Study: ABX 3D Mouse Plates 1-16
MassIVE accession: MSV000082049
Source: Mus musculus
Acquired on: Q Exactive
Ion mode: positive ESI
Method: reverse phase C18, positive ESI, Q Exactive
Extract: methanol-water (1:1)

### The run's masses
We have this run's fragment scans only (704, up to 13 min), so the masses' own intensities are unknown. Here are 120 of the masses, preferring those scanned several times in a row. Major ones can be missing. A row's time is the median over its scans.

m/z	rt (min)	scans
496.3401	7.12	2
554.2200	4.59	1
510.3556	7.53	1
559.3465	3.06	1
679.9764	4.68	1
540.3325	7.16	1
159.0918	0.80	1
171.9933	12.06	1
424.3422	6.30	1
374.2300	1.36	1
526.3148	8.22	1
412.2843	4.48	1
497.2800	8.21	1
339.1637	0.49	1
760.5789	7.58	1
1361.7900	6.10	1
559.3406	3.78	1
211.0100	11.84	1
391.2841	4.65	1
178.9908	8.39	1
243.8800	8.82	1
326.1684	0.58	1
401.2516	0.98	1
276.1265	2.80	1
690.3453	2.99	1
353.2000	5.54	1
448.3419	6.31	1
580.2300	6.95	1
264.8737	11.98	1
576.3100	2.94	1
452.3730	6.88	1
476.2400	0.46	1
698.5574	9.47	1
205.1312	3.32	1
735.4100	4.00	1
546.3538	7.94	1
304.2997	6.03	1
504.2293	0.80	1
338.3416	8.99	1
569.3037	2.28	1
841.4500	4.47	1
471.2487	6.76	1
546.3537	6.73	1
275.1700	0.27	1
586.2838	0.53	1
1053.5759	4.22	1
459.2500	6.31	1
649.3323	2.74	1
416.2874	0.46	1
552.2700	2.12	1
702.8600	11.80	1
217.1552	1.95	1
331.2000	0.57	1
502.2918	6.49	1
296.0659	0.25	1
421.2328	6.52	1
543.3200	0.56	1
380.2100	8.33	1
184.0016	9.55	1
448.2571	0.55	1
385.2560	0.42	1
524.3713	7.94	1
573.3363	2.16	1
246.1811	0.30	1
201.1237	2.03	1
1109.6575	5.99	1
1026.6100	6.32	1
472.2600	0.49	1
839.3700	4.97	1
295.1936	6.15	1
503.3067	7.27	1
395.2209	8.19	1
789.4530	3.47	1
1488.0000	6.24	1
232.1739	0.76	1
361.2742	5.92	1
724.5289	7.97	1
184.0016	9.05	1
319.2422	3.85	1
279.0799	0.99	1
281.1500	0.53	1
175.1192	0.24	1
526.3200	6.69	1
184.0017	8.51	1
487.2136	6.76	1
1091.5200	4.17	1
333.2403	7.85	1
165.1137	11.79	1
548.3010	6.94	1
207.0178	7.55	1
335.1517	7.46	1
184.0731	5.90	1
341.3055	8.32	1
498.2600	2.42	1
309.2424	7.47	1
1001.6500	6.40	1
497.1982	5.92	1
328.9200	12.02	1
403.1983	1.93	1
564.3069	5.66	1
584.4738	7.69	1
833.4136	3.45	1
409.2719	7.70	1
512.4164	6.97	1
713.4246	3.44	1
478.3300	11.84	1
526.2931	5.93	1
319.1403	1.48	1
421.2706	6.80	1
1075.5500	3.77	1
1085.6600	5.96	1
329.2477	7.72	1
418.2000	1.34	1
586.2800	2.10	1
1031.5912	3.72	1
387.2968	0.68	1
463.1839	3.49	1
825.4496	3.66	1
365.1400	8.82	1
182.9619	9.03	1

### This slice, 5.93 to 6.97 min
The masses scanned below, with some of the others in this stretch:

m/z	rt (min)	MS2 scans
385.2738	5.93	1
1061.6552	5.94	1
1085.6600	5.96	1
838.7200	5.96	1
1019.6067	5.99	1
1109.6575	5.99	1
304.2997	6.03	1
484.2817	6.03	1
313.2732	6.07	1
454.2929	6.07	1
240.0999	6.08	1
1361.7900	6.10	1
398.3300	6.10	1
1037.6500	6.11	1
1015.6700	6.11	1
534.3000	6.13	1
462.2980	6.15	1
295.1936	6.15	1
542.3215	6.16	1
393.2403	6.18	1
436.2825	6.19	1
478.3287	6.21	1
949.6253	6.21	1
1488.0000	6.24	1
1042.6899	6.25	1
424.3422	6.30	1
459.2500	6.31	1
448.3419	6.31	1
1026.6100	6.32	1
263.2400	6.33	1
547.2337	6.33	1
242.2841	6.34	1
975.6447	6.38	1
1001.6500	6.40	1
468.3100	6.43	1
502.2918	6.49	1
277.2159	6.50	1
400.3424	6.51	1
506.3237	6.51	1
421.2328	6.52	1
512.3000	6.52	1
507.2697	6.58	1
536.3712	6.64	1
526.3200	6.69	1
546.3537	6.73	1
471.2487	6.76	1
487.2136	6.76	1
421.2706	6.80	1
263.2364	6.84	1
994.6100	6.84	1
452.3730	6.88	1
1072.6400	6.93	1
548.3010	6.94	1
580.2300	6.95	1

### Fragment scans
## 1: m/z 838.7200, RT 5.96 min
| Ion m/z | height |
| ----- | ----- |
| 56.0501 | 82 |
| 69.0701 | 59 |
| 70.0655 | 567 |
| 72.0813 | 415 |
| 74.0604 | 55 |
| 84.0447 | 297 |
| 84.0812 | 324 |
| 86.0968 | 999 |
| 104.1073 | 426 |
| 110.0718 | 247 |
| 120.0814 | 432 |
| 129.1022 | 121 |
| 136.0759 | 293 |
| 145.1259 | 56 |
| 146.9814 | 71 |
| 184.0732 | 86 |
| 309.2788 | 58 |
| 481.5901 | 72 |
Fragments with one fitting formula: 120.0814 C8H10N+, 104.1073 C5H14NO+, 86.0968 C5H12N+, 72.0813 C4H10N+, 70.0655 C4H8N+. Commonly read as 120.0814 (phenylalanine immonium), 104.1073 (choline), 70.0655 (proline immonium), though other structures fit.

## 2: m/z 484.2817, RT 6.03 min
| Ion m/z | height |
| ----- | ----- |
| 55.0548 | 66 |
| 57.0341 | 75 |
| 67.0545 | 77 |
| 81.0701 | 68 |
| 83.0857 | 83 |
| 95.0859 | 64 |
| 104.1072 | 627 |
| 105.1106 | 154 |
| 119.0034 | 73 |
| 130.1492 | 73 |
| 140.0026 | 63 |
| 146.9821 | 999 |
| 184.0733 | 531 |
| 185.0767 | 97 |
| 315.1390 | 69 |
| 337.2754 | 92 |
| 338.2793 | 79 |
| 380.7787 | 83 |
A weak lead: LPE O-18:3, C23H44NO6P, [M+Na]+. A better scan would help confirm this. Estimated probability 0.61.

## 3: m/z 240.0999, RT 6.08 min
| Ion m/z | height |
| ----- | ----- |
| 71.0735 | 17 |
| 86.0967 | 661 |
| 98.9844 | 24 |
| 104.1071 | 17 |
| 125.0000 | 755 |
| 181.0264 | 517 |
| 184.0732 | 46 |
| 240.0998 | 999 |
Mass differences fit C3H9N to 181.0264. [M]+ of C8H19NO5P; a weak lead is C[N+](C)(C)CCOP(=O)(O)OCCC=O or something close to it. Estimated probability 0.50. Class: Organic phosphoric acids and derivatives.

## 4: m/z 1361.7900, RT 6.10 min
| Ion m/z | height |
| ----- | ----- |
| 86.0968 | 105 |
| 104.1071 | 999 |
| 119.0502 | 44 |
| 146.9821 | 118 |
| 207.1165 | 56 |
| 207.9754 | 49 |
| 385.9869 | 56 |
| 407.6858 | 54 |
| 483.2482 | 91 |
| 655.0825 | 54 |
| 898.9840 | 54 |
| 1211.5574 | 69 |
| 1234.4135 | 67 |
Fragments with one fitting formula: 104.1071 C5H14NO+, 86.0968 C5H12N+. Commonly read as 104.1071 (choline), though other structures fit.

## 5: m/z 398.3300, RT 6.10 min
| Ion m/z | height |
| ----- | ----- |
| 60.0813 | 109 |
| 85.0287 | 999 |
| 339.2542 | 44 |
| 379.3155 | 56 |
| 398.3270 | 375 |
Fragments with one fitting formula: 85.0287 C4H5O2+, 60.0813 C3H10N+. Commonly read as 85.0287 (the acylcarnitine marker), though other structures fit.

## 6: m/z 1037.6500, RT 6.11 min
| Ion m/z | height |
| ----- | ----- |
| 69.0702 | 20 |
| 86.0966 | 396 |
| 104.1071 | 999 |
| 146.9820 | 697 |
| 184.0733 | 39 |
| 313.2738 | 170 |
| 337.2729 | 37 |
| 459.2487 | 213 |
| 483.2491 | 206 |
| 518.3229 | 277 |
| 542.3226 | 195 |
A weak lead: LPC 17:1 or its isomer PC O-17:1, C25H50NO7P, [2M+Na]+. Another ion of the same compound would help confirm this. Estimated probability 0.57.

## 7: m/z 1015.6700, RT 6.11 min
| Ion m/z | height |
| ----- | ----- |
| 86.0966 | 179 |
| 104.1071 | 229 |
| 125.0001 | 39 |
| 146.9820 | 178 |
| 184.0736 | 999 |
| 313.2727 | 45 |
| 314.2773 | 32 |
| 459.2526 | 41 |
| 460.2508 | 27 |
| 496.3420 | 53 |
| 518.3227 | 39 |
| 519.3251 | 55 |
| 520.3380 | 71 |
Comes out with scan 6, and the two masses fit one molecule, C25H50NO7P, as [2M+Na]+ there and [2M+H]+ here. A weak lead: LPC 17:1 or its isomer PC O-17:1, C25H50NO7P, [2M+H]+. Another ion of the same compound would help confirm this. Estimated probability 0.53.

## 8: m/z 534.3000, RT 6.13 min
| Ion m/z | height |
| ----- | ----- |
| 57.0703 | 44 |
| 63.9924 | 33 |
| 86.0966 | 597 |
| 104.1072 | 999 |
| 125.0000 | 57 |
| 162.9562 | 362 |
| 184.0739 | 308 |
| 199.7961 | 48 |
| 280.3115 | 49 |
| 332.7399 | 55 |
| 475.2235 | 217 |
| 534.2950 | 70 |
Fragments with one fitting formula: 104.1072 C5H14NO+, 86.0966 C5H12N+. Commonly read as 104.1072 (choline), though other structures fit. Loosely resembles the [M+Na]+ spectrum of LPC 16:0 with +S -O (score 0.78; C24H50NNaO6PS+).

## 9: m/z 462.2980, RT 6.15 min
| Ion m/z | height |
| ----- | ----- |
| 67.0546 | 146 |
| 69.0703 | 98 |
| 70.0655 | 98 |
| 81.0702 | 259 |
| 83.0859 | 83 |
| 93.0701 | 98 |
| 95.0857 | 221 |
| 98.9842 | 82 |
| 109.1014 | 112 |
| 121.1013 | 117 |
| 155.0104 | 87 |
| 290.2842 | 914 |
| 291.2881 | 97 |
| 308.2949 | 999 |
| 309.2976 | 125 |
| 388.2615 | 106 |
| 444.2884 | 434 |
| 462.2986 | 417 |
Mass differences fit H2O to 444.2884. Likely the lipid LPE O-18:3 (C23H44NO6P, [M+H]+). Estimated probability 0.85.

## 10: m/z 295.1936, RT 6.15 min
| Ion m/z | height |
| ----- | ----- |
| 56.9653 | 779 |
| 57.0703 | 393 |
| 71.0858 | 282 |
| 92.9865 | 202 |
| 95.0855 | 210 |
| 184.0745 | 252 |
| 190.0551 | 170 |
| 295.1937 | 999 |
Fragments with one fitting formula: 95.0855 C7H11+, 71.0858 C5H11+, 57.0703 C4H9+.

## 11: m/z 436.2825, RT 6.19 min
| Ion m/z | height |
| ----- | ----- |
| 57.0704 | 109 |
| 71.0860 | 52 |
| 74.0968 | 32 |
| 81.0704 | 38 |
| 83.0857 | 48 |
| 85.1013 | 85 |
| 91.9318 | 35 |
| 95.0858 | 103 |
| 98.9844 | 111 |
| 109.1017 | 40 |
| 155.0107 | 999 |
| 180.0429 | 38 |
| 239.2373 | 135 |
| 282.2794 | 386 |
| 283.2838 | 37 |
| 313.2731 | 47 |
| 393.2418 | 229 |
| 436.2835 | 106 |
Likely the lipid LPE 16:0 (C21H44NO7P, [M+H-H2O]+). Estimated probability 0.73.

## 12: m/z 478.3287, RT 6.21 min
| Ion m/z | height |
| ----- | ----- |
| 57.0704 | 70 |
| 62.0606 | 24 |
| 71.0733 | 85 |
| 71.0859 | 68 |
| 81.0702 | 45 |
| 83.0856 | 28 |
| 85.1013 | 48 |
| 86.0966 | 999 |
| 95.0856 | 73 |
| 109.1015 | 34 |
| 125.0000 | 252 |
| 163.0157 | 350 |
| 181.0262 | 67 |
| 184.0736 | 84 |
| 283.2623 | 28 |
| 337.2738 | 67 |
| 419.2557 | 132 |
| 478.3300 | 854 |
Mass differences fit C3H9N to 419.2557. Fragment formulas: 419.2557 C21H40O6P+, 163.0157 C5H8O4P+, 125.0000 C2H6O4P+, 86.0966 C5H12N+. Likely the lipid LPC 16:0 (C24H50NO7P, [M+H-H2O]+). Estimated probability 0.80.

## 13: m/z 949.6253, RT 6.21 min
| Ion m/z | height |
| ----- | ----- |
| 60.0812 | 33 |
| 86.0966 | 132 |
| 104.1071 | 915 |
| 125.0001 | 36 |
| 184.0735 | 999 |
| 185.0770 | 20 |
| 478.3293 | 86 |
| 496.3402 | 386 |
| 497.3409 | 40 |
Fragments with one fitting formula: 104.1071 C5H14NO+, 86.0966 C5H12N+. Commonly read as 104.1071 (choline), though other structures fit.

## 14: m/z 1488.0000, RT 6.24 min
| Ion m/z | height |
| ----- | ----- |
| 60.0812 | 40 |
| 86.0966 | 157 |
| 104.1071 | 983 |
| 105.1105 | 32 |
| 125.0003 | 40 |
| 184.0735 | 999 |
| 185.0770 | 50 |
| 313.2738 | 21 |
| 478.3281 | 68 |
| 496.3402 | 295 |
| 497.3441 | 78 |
Fragments with one fitting formula: 104.1071 C5H14NO+, 86.0966 C5H12N+. Commonly read as 104.1071 (choline), though other structures fit.

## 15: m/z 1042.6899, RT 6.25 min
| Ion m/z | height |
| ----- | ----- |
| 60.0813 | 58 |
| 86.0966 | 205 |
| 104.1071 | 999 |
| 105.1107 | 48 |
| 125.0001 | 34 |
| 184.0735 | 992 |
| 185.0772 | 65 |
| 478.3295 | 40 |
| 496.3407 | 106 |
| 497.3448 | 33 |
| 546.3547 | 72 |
Fragments with one fitting formula: 104.1071 C5H14NO+, 86.0966 C5H12N+, 60.0813 C3H10N+. Commonly read as 104.1071 (choline), though other structures fit.

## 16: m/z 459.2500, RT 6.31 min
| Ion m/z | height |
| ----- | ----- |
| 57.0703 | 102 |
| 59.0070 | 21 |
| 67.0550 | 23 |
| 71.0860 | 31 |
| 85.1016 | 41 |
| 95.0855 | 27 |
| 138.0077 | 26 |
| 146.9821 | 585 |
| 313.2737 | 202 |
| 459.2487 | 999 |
Best ion formula, uncertain: C21H41NaO7P+. Estimated probability 0.59.
Ranked candidates for C21H41O7P [M+Na]+: 12% CCCCCCCCCCCCCCCC(=O)OCC(O)COP1(=O)OCCO1 (in silico); 88% none of these

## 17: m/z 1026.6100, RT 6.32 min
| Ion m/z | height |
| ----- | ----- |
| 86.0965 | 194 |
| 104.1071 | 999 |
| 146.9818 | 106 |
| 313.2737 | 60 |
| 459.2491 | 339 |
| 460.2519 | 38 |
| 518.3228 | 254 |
Fragments with one fitting formula: 104.1071 C5H14NO+, 86.0965 C5H12N+. Commonly read as 104.1071 (choline), though other structures fit.

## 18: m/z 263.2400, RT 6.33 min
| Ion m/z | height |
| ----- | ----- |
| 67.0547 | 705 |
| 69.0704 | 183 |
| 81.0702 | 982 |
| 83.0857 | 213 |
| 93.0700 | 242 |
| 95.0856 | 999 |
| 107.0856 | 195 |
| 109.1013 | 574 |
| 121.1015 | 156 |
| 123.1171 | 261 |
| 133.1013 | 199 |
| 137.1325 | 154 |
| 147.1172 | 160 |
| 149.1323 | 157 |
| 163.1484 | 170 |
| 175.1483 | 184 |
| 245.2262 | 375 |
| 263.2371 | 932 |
Peaks explained: 245.2262 C18H29+, 123.1171 C9H15+, 109.1013 C8H13+, 95.0856 C7H11+, 81.0702 C6H9+, 67.0547 C5H7+. Best ion formula, uncertain: C18H31O+. Estimated probability 0.80.

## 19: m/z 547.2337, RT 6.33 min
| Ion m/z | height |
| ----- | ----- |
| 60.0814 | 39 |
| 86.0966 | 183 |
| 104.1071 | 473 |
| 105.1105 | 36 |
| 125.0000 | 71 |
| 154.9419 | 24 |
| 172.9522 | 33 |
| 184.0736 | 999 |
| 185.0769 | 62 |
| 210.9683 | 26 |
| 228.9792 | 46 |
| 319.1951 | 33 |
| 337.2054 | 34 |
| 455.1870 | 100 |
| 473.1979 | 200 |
Fragments with one fitting formula: 104.1071 C5H14NO+, 86.0966 C5H12N+. Commonly read as 104.1071 (choline), though other structures fit.

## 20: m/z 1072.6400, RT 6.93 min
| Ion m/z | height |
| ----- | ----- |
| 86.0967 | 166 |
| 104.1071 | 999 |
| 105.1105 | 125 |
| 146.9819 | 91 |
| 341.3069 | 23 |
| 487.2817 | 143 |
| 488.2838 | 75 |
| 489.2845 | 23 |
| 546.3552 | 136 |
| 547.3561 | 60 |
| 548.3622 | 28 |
Fragments with one fitting formula: 104.1071 C5H14NO+, 86.0967 C5H12N+. Commonly read as 104.1071 (choline), 86.0967 (leucine or isoleucine immonium), though other structures fit.

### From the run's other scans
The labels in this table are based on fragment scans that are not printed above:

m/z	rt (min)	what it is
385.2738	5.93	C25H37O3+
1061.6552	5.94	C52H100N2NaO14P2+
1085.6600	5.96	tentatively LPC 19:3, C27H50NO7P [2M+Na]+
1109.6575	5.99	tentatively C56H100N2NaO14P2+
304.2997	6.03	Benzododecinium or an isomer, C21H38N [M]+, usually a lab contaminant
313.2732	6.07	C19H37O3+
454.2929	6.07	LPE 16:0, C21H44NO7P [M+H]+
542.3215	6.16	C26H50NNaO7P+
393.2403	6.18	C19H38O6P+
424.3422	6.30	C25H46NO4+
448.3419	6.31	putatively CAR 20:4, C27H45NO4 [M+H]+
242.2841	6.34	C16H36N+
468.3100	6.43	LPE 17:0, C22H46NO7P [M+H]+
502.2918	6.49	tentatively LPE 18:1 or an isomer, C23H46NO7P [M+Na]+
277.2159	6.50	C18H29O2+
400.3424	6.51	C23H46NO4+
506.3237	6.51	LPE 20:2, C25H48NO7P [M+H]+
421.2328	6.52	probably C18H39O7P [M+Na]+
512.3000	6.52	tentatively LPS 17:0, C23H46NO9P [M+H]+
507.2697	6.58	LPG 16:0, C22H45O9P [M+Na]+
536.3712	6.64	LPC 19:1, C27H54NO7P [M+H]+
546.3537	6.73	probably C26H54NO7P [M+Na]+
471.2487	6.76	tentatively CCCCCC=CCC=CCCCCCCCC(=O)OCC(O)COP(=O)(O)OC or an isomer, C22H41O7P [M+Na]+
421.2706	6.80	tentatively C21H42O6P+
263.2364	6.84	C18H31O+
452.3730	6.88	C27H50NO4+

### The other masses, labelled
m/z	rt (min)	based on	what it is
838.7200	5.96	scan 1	unknown
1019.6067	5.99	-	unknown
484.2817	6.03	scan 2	tentatively LPE O-18:3, C23H44NO6P [M+Na]+
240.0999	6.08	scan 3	tentatively C[N+](C)(C)CCOP(=O)(O)OCCC=O or an isomer, C8H19NO5P [M]+
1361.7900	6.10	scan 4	unknown
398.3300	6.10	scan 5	unknown
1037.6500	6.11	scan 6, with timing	probably [2M+Na]+ of the molecule that gives 1015.6700 (tentatively LPC 17:1 or its isomer PC O-17:1)
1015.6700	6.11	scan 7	tentatively LPC 17:1 or its isomer PC O-17:1, C25H50NO7P [2M+H]+
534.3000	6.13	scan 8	unknown
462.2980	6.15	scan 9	likely LPE O-18:3, C23H44NO6P [M+H]+
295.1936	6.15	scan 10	unknown
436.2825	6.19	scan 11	likely LPE 16:0, C21H44NO7P [M+H-H2O]+
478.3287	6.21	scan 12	likely LPC 16:0, C24H50NO7P [M+H-H2O]+
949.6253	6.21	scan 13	unknown
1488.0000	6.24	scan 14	unknown
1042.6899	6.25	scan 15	unknown
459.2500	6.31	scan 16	tentatively C21H41NaO7P+
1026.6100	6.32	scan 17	unknown
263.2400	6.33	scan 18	tentatively C18H31O+
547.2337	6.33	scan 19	unknown
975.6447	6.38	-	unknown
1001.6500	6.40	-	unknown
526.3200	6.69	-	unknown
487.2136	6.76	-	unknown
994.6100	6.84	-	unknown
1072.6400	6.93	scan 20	unknown
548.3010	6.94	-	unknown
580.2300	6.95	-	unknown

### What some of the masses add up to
- At 6.11 min, 2 masses probably come from one molecule, tentatively LPC 17:1 or its isomer PC O-17:1 (C25H50NO7P): 1015.6700 [2M+H]+ and 1037.6500 [2M+Na]+.